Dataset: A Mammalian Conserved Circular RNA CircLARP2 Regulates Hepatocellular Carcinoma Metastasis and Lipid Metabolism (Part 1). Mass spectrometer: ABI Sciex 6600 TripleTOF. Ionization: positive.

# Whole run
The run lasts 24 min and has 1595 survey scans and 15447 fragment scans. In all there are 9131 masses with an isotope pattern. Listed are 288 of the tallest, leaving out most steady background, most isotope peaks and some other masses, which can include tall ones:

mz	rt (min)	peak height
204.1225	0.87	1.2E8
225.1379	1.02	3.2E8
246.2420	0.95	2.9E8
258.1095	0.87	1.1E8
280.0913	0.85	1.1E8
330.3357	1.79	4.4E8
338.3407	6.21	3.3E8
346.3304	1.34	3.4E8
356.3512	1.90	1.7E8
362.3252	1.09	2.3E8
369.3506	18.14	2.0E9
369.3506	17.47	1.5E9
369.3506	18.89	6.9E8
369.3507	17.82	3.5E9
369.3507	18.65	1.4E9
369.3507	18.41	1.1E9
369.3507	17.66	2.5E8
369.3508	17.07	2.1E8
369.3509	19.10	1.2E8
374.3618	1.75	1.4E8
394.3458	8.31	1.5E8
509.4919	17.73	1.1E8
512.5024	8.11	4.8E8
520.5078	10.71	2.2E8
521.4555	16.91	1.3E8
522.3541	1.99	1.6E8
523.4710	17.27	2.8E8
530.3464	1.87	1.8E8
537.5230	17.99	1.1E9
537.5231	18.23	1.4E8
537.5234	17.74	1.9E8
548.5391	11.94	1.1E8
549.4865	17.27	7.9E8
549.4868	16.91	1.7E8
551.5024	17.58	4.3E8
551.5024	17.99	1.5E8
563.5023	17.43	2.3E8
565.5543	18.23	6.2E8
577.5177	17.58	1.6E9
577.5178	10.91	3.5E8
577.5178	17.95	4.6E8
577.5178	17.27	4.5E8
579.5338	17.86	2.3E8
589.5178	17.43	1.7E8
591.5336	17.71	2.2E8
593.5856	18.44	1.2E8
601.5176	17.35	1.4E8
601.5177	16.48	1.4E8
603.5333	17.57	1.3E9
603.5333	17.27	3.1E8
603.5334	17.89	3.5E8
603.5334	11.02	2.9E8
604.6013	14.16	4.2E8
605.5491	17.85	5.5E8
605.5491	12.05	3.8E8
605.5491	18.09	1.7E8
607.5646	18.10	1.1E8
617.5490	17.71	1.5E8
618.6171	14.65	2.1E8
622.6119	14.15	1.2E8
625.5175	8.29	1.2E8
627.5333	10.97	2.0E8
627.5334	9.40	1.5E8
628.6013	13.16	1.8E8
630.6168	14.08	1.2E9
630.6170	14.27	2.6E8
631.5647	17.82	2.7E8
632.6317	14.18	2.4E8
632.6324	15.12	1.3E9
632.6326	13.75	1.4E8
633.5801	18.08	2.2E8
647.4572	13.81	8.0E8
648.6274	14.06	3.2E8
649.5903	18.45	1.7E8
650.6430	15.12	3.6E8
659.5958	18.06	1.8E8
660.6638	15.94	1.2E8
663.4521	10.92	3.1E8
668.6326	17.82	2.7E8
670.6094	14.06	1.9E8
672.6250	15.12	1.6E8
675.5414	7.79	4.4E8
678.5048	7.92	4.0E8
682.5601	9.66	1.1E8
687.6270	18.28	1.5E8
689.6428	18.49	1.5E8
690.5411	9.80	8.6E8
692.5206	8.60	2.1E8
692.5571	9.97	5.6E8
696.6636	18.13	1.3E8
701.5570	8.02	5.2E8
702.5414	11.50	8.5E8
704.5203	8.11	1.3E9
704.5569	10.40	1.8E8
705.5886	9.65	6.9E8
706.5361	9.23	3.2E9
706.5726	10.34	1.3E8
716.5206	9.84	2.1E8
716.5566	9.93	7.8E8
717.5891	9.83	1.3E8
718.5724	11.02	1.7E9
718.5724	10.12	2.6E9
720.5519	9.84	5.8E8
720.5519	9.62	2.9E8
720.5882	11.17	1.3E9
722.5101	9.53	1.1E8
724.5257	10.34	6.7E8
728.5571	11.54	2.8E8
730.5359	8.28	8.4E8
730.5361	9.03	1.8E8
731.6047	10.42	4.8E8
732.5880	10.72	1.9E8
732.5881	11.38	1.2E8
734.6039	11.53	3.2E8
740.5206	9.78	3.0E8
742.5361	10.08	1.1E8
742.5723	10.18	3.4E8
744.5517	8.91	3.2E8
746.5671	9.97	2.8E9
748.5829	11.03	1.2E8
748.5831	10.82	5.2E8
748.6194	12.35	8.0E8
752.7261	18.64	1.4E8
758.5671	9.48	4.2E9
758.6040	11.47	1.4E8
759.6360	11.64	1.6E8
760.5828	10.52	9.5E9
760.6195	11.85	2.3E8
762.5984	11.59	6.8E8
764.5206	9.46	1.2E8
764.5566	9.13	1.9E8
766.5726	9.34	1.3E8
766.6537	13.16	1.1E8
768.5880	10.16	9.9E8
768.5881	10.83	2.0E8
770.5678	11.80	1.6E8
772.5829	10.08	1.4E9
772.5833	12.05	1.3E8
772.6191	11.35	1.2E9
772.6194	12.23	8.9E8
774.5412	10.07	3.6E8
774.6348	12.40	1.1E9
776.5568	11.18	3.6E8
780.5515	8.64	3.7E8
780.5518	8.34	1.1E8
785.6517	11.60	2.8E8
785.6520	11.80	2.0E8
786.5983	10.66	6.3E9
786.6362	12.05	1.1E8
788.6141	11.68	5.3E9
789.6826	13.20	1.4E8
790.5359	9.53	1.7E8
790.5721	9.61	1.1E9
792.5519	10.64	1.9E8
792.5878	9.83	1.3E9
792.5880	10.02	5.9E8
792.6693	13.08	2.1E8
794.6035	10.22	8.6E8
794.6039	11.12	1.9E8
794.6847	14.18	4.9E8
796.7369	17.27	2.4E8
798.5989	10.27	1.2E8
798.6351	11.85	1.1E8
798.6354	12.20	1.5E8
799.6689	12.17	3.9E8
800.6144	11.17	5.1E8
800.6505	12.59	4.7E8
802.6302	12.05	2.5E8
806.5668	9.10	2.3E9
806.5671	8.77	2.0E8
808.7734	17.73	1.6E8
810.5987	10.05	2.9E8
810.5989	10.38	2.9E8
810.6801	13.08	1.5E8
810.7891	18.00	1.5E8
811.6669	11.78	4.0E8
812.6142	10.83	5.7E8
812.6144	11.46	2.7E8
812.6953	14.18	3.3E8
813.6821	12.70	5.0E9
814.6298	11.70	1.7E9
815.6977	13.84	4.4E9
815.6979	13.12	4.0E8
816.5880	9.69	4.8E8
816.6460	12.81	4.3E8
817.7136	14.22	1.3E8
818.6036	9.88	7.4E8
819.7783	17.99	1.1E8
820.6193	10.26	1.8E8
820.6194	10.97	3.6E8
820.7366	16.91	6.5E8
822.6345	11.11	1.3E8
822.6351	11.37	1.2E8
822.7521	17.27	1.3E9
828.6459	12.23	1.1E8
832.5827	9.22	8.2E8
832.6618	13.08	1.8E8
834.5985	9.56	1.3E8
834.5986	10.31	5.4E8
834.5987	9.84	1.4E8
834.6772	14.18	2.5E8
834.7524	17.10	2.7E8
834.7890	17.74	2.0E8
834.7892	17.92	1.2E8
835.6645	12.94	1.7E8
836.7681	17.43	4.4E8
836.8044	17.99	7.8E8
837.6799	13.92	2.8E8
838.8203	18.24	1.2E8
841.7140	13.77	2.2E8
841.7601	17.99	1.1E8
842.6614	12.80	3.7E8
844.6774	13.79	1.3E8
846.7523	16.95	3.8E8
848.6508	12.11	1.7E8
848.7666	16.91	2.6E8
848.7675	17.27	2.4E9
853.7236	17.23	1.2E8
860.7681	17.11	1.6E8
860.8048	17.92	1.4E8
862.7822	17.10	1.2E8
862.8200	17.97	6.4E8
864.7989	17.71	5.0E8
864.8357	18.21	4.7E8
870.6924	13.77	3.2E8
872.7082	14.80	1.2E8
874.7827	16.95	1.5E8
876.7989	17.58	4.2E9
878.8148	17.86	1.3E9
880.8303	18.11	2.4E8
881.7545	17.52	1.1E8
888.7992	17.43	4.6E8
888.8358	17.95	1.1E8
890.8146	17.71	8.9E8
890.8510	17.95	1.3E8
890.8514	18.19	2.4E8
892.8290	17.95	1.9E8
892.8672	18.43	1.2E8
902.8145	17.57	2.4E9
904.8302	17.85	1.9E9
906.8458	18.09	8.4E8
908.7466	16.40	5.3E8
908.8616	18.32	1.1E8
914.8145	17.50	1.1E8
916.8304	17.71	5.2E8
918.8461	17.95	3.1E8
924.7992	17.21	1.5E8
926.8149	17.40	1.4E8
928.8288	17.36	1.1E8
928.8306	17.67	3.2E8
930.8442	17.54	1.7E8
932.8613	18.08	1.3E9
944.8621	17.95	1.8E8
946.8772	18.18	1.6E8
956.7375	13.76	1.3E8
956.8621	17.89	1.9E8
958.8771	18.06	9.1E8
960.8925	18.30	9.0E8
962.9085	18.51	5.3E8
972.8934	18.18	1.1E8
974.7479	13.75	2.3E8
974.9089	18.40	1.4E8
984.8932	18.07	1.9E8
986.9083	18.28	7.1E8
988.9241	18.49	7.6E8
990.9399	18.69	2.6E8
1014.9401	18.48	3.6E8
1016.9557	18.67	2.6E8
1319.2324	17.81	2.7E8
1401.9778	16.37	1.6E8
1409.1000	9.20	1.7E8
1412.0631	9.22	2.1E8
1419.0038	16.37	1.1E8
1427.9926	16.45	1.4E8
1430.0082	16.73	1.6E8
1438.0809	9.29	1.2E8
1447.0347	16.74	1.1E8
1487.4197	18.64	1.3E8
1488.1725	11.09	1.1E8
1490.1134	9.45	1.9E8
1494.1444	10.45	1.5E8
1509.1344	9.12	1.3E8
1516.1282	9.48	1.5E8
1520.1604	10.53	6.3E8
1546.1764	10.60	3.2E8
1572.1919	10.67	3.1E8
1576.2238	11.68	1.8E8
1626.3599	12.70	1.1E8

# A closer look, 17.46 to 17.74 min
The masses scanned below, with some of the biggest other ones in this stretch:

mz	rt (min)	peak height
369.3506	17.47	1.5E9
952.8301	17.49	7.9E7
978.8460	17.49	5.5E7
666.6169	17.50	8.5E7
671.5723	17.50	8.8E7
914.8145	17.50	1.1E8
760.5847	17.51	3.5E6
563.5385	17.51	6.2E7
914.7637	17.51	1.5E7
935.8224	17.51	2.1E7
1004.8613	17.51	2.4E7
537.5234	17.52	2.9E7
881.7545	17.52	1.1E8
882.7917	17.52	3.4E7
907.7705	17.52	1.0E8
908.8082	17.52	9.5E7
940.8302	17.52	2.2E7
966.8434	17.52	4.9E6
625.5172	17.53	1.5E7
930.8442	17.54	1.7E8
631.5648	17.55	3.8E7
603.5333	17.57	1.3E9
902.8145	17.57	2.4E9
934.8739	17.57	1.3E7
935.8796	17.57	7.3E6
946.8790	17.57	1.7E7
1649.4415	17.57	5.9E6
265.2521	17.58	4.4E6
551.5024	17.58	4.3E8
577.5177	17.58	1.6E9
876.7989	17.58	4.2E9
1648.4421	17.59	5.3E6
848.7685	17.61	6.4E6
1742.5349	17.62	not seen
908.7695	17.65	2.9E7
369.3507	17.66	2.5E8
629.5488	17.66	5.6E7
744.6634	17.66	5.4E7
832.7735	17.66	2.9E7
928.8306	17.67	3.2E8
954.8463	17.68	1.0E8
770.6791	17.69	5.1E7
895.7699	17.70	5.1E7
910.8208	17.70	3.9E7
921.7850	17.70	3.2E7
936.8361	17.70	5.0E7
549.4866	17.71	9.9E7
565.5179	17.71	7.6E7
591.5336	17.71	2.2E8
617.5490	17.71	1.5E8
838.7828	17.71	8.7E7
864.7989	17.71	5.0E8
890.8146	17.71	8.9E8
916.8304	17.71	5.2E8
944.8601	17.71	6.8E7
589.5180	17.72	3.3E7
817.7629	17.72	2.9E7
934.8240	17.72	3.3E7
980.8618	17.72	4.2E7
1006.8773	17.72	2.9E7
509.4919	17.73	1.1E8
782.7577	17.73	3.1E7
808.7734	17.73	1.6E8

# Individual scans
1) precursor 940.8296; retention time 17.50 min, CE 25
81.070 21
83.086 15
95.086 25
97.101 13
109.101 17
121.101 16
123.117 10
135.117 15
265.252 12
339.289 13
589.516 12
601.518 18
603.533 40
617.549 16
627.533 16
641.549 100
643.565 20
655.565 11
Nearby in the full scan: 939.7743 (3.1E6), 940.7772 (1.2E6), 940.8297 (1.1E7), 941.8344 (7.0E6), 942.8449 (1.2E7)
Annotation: Lipid: TG 57:5 (C60H106O6, [M+NH4]+).
Fragment ions: 655.565 C43H75O4+; 643.565 C42H75O4+; 641.549 C42H73O4+; 627.533 C41H71O4+; 603.533 C39H71O4+; 601.518 C39H69O4+; 339.289 C21H39O3+; 265.252 C18H33O+; 135.117 C10H15+; 123.117 C9H15+; 121.101 C9H13+; 109.101 C8H13+; 97.101 C7H13+; 95.086 C7H11+; 83.086 C6H11+; 81.070 C6H9+

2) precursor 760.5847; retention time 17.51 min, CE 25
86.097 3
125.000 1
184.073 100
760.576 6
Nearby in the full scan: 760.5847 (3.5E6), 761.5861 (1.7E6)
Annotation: Ion C42H83NO8P+, likely [M+H]+ of C42H82NO8P; structure open. Likely class: Glycerophospholipids.
Fragment ions: 184.073 C5H15NO4P+

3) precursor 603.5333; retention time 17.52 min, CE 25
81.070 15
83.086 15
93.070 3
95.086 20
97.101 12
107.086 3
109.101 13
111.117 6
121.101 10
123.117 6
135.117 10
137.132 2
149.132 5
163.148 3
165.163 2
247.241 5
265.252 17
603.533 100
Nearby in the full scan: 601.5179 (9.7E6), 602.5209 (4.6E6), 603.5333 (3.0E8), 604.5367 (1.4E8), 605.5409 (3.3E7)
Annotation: Composition C39H71O4+; not identified further. Likely class: Glycerolipids.
Fragment ions: 603.533 precursor; 265.252 C18H33O+; 247.241 C18H31+; 165.163 C12H21+; 163.148 C12H19+; 149.132 C11H17+; 137.132 C10H17+; 135.117 C10H15+; 123.117 C9H15+; 121.101 C9H13+; 111.117 C8H15+; 109.101 C8H13+; 107.086 C8H11+; 97.101 C7H13+; 95.086 C7H11+; 93.070 C7H9+; 83.086 C6H11+; 81.070 C6H9+

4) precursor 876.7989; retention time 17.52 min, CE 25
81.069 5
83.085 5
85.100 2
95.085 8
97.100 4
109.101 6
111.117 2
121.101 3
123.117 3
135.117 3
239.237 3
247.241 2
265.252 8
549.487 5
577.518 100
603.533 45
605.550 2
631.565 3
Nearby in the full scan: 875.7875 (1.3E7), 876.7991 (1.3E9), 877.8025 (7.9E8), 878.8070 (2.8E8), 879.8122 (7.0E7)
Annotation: Level 3: TG 52:2 | C55H102O6 | [M+NH4]+. Only the total of carbons and double bonds is known.
Fragment ions: 603.533 C39H71O4+; 577.518 C37H69O4+; 549.487 C35H65O4+; 265.252 C18H33O+; 109.101 C8H13+; 83.085 C6H11+; 81.069 C6H9+

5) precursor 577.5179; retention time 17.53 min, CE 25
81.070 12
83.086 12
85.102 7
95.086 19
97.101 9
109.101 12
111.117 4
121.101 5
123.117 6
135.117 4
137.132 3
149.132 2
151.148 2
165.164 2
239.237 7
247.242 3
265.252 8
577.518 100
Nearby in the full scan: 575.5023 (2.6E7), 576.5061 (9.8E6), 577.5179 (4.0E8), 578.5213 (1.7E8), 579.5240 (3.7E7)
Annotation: Elutes with scan 4, whose fragments include this mass, so it may be a piece formed before the scan. From this scan alone: Composition C37H69O4+; not identified further. Likely class: Glycerolipids.
Fragment ions: 577.518 precursor; 265.252 C18H33O+; 247.242 C18H31+; 239.237 C16H31O+; 165.164 C12H21+; 151.148 C11H19+; 149.132 C11H17+; 137.132 C10H17+; 135.117 C10H15+; 123.117 C9H15+; 121.101 C9H13+; 111.117 C8H15+; 109.101 C8H13+; 97.101 C7H13+; 95.086 C7H11+; 85.102 C6H13+; 83.086 C6H11+; 81.070 C6H9+

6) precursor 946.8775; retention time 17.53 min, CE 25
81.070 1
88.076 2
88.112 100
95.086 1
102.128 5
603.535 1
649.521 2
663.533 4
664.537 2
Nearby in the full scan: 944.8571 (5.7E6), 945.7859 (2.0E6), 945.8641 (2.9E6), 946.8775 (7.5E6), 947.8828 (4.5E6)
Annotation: Composition C60H116NO6+; not identified further. Likely class: Glycerolipids.

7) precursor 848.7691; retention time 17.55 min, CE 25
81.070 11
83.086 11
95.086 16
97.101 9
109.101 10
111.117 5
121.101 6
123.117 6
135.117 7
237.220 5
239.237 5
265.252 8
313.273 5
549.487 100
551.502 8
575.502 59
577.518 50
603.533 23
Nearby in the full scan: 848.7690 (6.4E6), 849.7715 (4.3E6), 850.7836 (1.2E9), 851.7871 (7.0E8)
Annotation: [M+NH4]+ of TG 50:2, C53H98O6 (rule-based lipid annotation).
Fragment ions: 603.533 C39H71O4+; 577.518 C37H69O4+; 575.502 C37H67O4+; 551.502 C35H67O4+; 549.487 C35H65O4+; 265.252 C18H33O+; 239.237 C16H31O+; 135.117 C10H15+; 123.117 C9H15+; 121.101 C9H13+; 111.117 C8H15+; 109.101 C8H13+; 97.101 C7H13+; 95.086 C7H11+; 83.086 C6H11+; 81.070 C6H9+

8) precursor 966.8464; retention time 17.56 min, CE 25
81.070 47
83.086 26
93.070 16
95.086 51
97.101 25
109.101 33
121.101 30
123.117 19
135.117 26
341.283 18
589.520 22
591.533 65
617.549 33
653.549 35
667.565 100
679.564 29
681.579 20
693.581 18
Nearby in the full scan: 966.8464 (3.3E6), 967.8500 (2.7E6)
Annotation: Composition C62H112NO6+; not identified further. Likely class: Glycerolipids.
Fragment ions: 693.581 C46H77O4+; 667.565 C44H75O4+; 653.549 C43H73O4+; 617.549 C40H73O4+; 591.533 C38H71O4+; 589.520 C38H69O4+; 341.283 C24H37O+; 135.117 C10H15+; 123.117 C9H15+; 121.101 C9H13+; 109.101 C8H13+; 97.101 C7H13+; 95.086 C7H11+; 93.070 C7H9+; 83.086 C6H11+; 81.070 C6H9+

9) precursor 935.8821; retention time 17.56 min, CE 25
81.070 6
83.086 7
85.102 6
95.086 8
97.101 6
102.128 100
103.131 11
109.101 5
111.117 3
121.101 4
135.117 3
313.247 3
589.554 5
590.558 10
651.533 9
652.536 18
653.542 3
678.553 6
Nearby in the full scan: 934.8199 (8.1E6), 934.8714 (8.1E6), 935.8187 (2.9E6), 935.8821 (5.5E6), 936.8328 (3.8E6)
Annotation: Low-mass fragments fit 102.128 C6H16N+, 97.101 C7H13+, 95.086 C7H11+, 85.102 C6H13+, 83.086 C6H11+, 81.070 C6H9+.

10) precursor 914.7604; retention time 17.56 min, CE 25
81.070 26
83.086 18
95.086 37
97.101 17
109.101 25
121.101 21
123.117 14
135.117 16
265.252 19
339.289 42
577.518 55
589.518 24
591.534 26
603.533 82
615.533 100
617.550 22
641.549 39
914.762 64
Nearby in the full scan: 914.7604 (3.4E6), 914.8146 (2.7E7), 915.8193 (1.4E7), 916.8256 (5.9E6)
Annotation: Low-mass fragments fit 135.117 C10H15+, 123.117 C9H15+, 121.101 C9H13+, 109.101 C8H13+, 97.101 C7H13+, 95.086 C7H11+, 83.086 C6H11+, 81.070 C6H9+. The spectrum may be mixed.

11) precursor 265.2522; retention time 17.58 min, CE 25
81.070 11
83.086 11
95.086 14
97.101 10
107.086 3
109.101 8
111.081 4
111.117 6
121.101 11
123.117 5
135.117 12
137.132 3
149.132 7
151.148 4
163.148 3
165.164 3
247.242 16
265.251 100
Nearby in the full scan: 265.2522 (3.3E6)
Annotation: Elutes with scan 3, whose fragments include this mass, so it may be a piece formed before the scan. Going by this scan only: Composition C18H33O+; not identified further. Likely class: Fatty Acyls. May be an in-source fragment.
Fragment ions: 265.251 precursor; 247.242 C18H31+ (H2O lost); 165.164 C12H21+; 163.148 C12H19+; 151.148 C11H19+; 149.132 C11H17+; 137.132 C10H17+; 135.117 C10H15+; 123.117 C9H15+; 121.101 C9H13+; 111.117 C8H15+; 111.081 C7H11O+; 109.101 C8H13+; 107.086 C8H11+; 97.101 C7H13+; 95.086 C7H11+; 83.086 C6H11+; 81.070 C6H9+

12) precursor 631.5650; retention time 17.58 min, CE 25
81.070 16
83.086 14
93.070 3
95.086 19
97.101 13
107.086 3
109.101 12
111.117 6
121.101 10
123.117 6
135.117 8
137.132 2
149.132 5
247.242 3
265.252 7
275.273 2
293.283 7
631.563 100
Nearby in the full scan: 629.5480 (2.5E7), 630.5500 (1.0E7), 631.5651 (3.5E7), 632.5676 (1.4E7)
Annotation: Composition C41H75O4+; not identified further. Likely class: Glycerolipids.
Fragment ions: 631.563 precursor; 275.273 C20H35+; 247.242 C18H31+; 149.132 C11H17+; 137.132 C10H17+; 135.117 C10H15+; 123.117 C9H15+; 121.101 C9H13+; 111.117 C8H15+; 109.101 C8H13+; 107.086 C8H11+; 97.101 C7H13+; 95.086 C7H11+; 93.070 C7H9+; 83.086 C6H11+; 81.070 C6H9+

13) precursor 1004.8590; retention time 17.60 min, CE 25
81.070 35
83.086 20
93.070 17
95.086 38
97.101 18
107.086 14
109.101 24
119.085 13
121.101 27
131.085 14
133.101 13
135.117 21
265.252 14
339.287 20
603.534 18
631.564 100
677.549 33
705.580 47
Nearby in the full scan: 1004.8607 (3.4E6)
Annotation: triacylglycerol; TG 62:8; C65H110O6; [M+NH4]+.
Fragment ions: 705.580 C47H77O4+; 677.549 C45H73O4+; 631.564 C41H75O4+; 603.534 C39H71O4+; 265.252 C18H33O+; 135.117 C10H15+; 133.101 C10H13+; 131.085 C10H11+; 121.101 C9H13+; 119.085 C9H11+; 109.101 C8H13+; 107.086 C8H11+; 97.101 C7H13+; 95.086 C7H11+; 93.070 C7H9+; 83.086 C6H11+; 81.070 C6H9+

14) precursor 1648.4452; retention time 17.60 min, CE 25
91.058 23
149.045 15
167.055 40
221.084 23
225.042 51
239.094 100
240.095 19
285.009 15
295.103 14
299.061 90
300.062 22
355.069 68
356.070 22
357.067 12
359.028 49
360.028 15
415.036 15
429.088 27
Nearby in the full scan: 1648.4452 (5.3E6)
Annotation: Reads as siloxane background ion.

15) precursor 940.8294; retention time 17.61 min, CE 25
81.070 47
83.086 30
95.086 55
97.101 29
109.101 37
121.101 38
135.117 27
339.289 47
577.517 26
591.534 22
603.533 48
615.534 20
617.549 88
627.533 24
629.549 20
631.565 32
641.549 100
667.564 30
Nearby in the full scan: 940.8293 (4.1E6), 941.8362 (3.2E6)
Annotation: Ion C60H110NO6+, likely [M+NH4]+ of C60H106O6; structure open. Likely class: Glycerolipids.
Fragment ions: 641.549 C42H73O4+; 631.565 C41H75O4+; 629.549 C41H73O4+; 627.533 C41H71O4+; 617.549 C40H73O4+; 615.534 C40H71O4+; 603.533 C39H71O4+; 591.534 C38H71O4+; 339.289 C21H39O3+; 135.117 C10H15+; 121.101 C9H13+; 109.101 C8H13+; 97.101 C7H13+; 95.086 C7H11+; 83.086 C6H11+; 81.070 C6H9+

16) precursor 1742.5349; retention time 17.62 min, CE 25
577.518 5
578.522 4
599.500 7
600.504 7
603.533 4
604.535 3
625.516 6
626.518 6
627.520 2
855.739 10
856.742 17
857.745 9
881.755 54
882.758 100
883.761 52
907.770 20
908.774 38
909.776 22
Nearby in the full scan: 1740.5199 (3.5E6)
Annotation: Tentative composition C112H205O12+. Another ion of the same compound would help confirm this. Much of the strong signal is not assigned to this ion.

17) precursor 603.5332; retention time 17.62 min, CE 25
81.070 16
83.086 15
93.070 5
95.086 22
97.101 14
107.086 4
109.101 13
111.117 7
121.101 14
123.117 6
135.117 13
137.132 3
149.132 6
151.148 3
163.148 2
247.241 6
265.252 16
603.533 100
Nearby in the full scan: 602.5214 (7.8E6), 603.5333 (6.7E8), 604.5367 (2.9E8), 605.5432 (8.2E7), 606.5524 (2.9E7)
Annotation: Comes out with scan 4, whose fragments include this mass, so it may be a piece broken off in the ion source. From this scan alone: Composition C39H71O4+; not identified further. Likely class: Glycerolipids.
Fragment ions: 603.533 precursor; 265.252 C18H33O+; 247.241 C18H31+; 163.148 C12H19+; 151.148 C11H19+; 149.132 C11H17+; 137.132 C10H17+; 135.117 C10H15+; 123.117 C9H15+; 121.101 C9H13+; 111.117 C8H15+; 109.101 C8H13+; 107.086 C8H11+; 97.101 C7H13+; 95.086 C7H11+; 93.070 C7H9+; 83.086 C6H11+; 81.070 C6H9+

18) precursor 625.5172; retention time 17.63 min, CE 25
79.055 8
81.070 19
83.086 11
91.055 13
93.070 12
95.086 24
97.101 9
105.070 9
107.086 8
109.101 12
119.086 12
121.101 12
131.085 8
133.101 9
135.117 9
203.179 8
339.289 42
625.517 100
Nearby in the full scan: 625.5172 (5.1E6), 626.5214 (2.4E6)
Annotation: Ion C41H69O4+, likely [M+H-H2O]+ of C41H70O5; structure open. Likely class: Glycerolipids.
Fragment ions: 625.517 precursor; 339.289 C21H39O3+; 203.179 C15H23+; 135.117 C10H15+; 133.101 C10H13+; 131.085 C10H11+; 121.101 C9H13+; 119.086 C9H11+; 109.101 C8H13+; 107.086 C8H11+; 105.070 C8H9+; 97.101 C7H13+; 95.086 C7H11+; 93.070 C7H9+; 91.055 C7H7+; 83.086 C6H11+; 81.070 C6H9+; 79.055 C6H7+

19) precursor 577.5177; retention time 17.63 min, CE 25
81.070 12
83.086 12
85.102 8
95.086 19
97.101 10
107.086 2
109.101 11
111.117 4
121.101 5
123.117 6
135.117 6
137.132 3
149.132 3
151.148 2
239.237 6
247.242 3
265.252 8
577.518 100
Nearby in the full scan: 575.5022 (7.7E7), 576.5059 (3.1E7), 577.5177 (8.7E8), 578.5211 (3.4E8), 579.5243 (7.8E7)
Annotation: Comes out with scan 4, whose fragments include this mass, so it may be a piece formed before the scan. Going by this scan only: Composition C37H69O4+; not identified further. Likely class: Glycerolipids.
Fragment ions: 577.518 precursor; 265.252 C18H33O+; 247.242 C18H31+; 239.237 C16H31O+; 151.148 C11H19+; 149.132 C11H17+; 137.132 C10H17+; 135.117 C10H15+; 123.117 C9H15+; 121.101 C9H13+; 111.117 C8H15+; 109.101 C8H13+; 107.086 C8H11+; 97.101 C7H13+; 95.086 C7H11+; 85.102 C6H13+; 83.086 C6H11+; 81.070 C6H9+

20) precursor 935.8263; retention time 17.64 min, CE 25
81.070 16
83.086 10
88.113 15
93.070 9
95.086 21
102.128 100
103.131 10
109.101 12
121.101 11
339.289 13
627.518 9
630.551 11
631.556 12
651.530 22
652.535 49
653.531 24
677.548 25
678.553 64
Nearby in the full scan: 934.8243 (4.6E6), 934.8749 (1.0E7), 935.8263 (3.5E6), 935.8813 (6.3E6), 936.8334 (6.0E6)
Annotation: Tentative composition C61H108NO5+. What was isolated is the M+1 isotope of that ion. The spectrum may be mixed.

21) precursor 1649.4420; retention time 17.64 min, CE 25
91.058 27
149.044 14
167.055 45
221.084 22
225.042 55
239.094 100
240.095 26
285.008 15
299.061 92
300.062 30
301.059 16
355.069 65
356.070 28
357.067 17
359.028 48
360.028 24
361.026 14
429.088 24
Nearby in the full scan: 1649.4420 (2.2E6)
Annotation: Reads as siloxane background ion.

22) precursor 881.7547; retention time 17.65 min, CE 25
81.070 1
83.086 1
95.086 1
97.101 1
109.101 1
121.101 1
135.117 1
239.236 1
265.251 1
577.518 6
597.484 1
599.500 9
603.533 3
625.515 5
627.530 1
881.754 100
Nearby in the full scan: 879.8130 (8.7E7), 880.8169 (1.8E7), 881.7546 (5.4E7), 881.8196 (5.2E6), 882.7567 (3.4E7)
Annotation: Ion C55H102NaO6+, likely [M+Na]+ of C55H102O6; structure open. Likely class: Glycerolipids.
Fragment ions: 881.754 precursor; 599.500 C37H68NaO4+; 239.236 C16H31O+; 135.117 C10H15+; 121.101 C9H13+; 109.101 C8H13+; 97.101 C7H13+; 95.086 C7H11+; 83.086 C6H11+; 81.070 C6H9+

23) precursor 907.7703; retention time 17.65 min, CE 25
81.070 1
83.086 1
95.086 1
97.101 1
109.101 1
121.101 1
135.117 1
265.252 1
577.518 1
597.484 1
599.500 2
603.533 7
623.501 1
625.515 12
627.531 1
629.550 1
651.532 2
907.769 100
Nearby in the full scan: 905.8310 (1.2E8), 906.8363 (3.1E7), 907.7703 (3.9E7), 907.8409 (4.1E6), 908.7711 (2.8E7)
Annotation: Ion C57H104NaO6+, likely [M+Na]+ of C57H104O6; structure open. Likely class: Glycerolipids.
Fragment ions: 907.769 precursor; 651.532 C41H72NaO4+; 627.531 C39H72NaO4+; 625.515 C39H70NaO4+; 623.501 C39H68NaO4+; 599.500 C37H68NaO4+; 135.117 C10H15+; 121.101 C9H13+; 109.101 C8H13+; 97.101 C7H13+; 95.086 C7H11+; 83.086 C6H11+; 81.070 C6H9+

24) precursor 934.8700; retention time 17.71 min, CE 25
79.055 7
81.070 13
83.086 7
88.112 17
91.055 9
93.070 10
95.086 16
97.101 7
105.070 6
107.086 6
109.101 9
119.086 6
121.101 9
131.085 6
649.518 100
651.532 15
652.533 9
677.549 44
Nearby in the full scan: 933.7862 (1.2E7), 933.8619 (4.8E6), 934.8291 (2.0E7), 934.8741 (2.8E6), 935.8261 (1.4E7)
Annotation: Low-mass fragments fit 131.085 C10H11+, 121.101 C9H13+, 119.086 C9H11+, 109.101 C8H13+, 107.086 C8H11+, 105.070 C8H9+, 97.101 C7H13+, 95.086 C7H11+, 93.070 C7H9+, 91.055 C7H7+, 88.112 C5H14N+, 83.086 C6H11+, 81.070 C6H9+, 79.055 C6H7+. The spectrum may be mixed.

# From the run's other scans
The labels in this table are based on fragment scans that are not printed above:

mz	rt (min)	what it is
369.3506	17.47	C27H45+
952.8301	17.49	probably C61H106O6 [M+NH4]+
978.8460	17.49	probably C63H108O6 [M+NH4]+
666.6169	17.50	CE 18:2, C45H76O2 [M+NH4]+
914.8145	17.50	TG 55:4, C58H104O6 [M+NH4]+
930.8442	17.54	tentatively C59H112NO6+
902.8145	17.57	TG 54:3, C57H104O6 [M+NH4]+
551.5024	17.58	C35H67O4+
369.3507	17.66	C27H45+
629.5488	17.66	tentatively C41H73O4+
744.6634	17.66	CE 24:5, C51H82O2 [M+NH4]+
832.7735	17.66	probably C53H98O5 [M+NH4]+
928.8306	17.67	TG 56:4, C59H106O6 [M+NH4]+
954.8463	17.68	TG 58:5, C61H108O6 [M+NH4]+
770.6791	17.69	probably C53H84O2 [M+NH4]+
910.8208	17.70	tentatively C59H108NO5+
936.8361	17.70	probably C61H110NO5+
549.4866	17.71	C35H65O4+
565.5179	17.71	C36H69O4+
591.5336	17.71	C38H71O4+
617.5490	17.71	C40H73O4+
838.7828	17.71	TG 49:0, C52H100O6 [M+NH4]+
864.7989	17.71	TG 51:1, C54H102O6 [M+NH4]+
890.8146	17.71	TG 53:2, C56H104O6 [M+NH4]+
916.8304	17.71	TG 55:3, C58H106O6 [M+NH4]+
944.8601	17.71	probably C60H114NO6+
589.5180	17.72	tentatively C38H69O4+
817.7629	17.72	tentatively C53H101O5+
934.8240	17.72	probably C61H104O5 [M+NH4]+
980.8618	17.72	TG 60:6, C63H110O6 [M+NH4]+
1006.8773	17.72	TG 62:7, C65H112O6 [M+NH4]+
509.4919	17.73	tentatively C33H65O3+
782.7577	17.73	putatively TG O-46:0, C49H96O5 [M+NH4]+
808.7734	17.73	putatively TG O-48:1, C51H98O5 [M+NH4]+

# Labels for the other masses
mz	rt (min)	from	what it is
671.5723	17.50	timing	probably [M+Na]+ of the molecule that gives 666.6169 (CE 18:2)
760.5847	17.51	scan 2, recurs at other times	probably C42H82NO8P [M+H]+ (perhaps background, or a peak's tail)
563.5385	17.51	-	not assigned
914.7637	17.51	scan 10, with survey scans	probably an isotope peak of 913.7595
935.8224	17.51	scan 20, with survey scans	probably an isotope peak of 934.8197
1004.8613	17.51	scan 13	TG 62:8, C65H110O6 [M+NH4]+
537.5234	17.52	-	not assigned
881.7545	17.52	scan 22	probably C55H102O6 [M+Na]+
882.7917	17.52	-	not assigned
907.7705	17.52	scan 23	probably C57H104O6 [M+Na]+
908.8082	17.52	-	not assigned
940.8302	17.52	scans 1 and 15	TG 57:5, C60H106O6 [M+NH4]+
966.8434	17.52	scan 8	C62H112NO6+
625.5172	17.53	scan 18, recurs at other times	probably C41H70O5 [M+H-H2O]+ (perhaps background, or a peak's tail)
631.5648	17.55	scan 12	C41H75O4+
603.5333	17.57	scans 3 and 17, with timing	C39H71O4+, probably an in-source fragment of the molecule that gives 876.7989 (TG 52:2)
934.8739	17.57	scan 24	not assigned
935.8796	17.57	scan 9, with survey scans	probably an isotope peak of 934.8739
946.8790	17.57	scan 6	C60H116NO6+
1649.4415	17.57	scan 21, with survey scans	probably an isotope peak of 1648.4421
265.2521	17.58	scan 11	C18H33O+
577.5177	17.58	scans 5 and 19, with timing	C37H69O4+, probably an in-source fragment of the molecule that gives 876.7989 (TG 52:2)
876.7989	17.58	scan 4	TG 52:2, C55H102O6 [M+NH4]+
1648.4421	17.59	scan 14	probably a siloxane background ion
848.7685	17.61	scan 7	TG 50:2, C53H98O6 [M+NH4]+
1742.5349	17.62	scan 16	tentatively C112H205O12+ (the spectrum may be mixed) (not in the survey scan, so doubtful)
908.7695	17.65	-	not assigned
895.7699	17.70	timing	probably [M+Na]+ of the molecule that gives 890.8146 (TG 53:2)
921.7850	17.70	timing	probably [M+Na]+ of the molecule that gives 916.8304 (TG 55:3)

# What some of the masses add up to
- At 17.50 min, 2 masses probably come from one molecule, CE 18:2 (C45H76O2): 666.6169 [M+NH4]+ and 671.5723 [M+Na]+.
- At 17.58 min, 3 masses probably come from one molecule, TG 52:2 (C55H102O6): 876.7989 [M+NH4]+, 577.5177 fragment and 603.5333 fragment.
- At 17.71 min, 2 masses probably come from one molecule, TG 53:2 (C56H104O6): 890.8146 [M+NH4]+ and 895.7699 [M+Na]+.
- At 17.71 min, 2 masses probably come from one molecule, TG 55:3 (C58H106O6): 916.8304 [M+NH4]+ and 921.7850 [M+Na]+.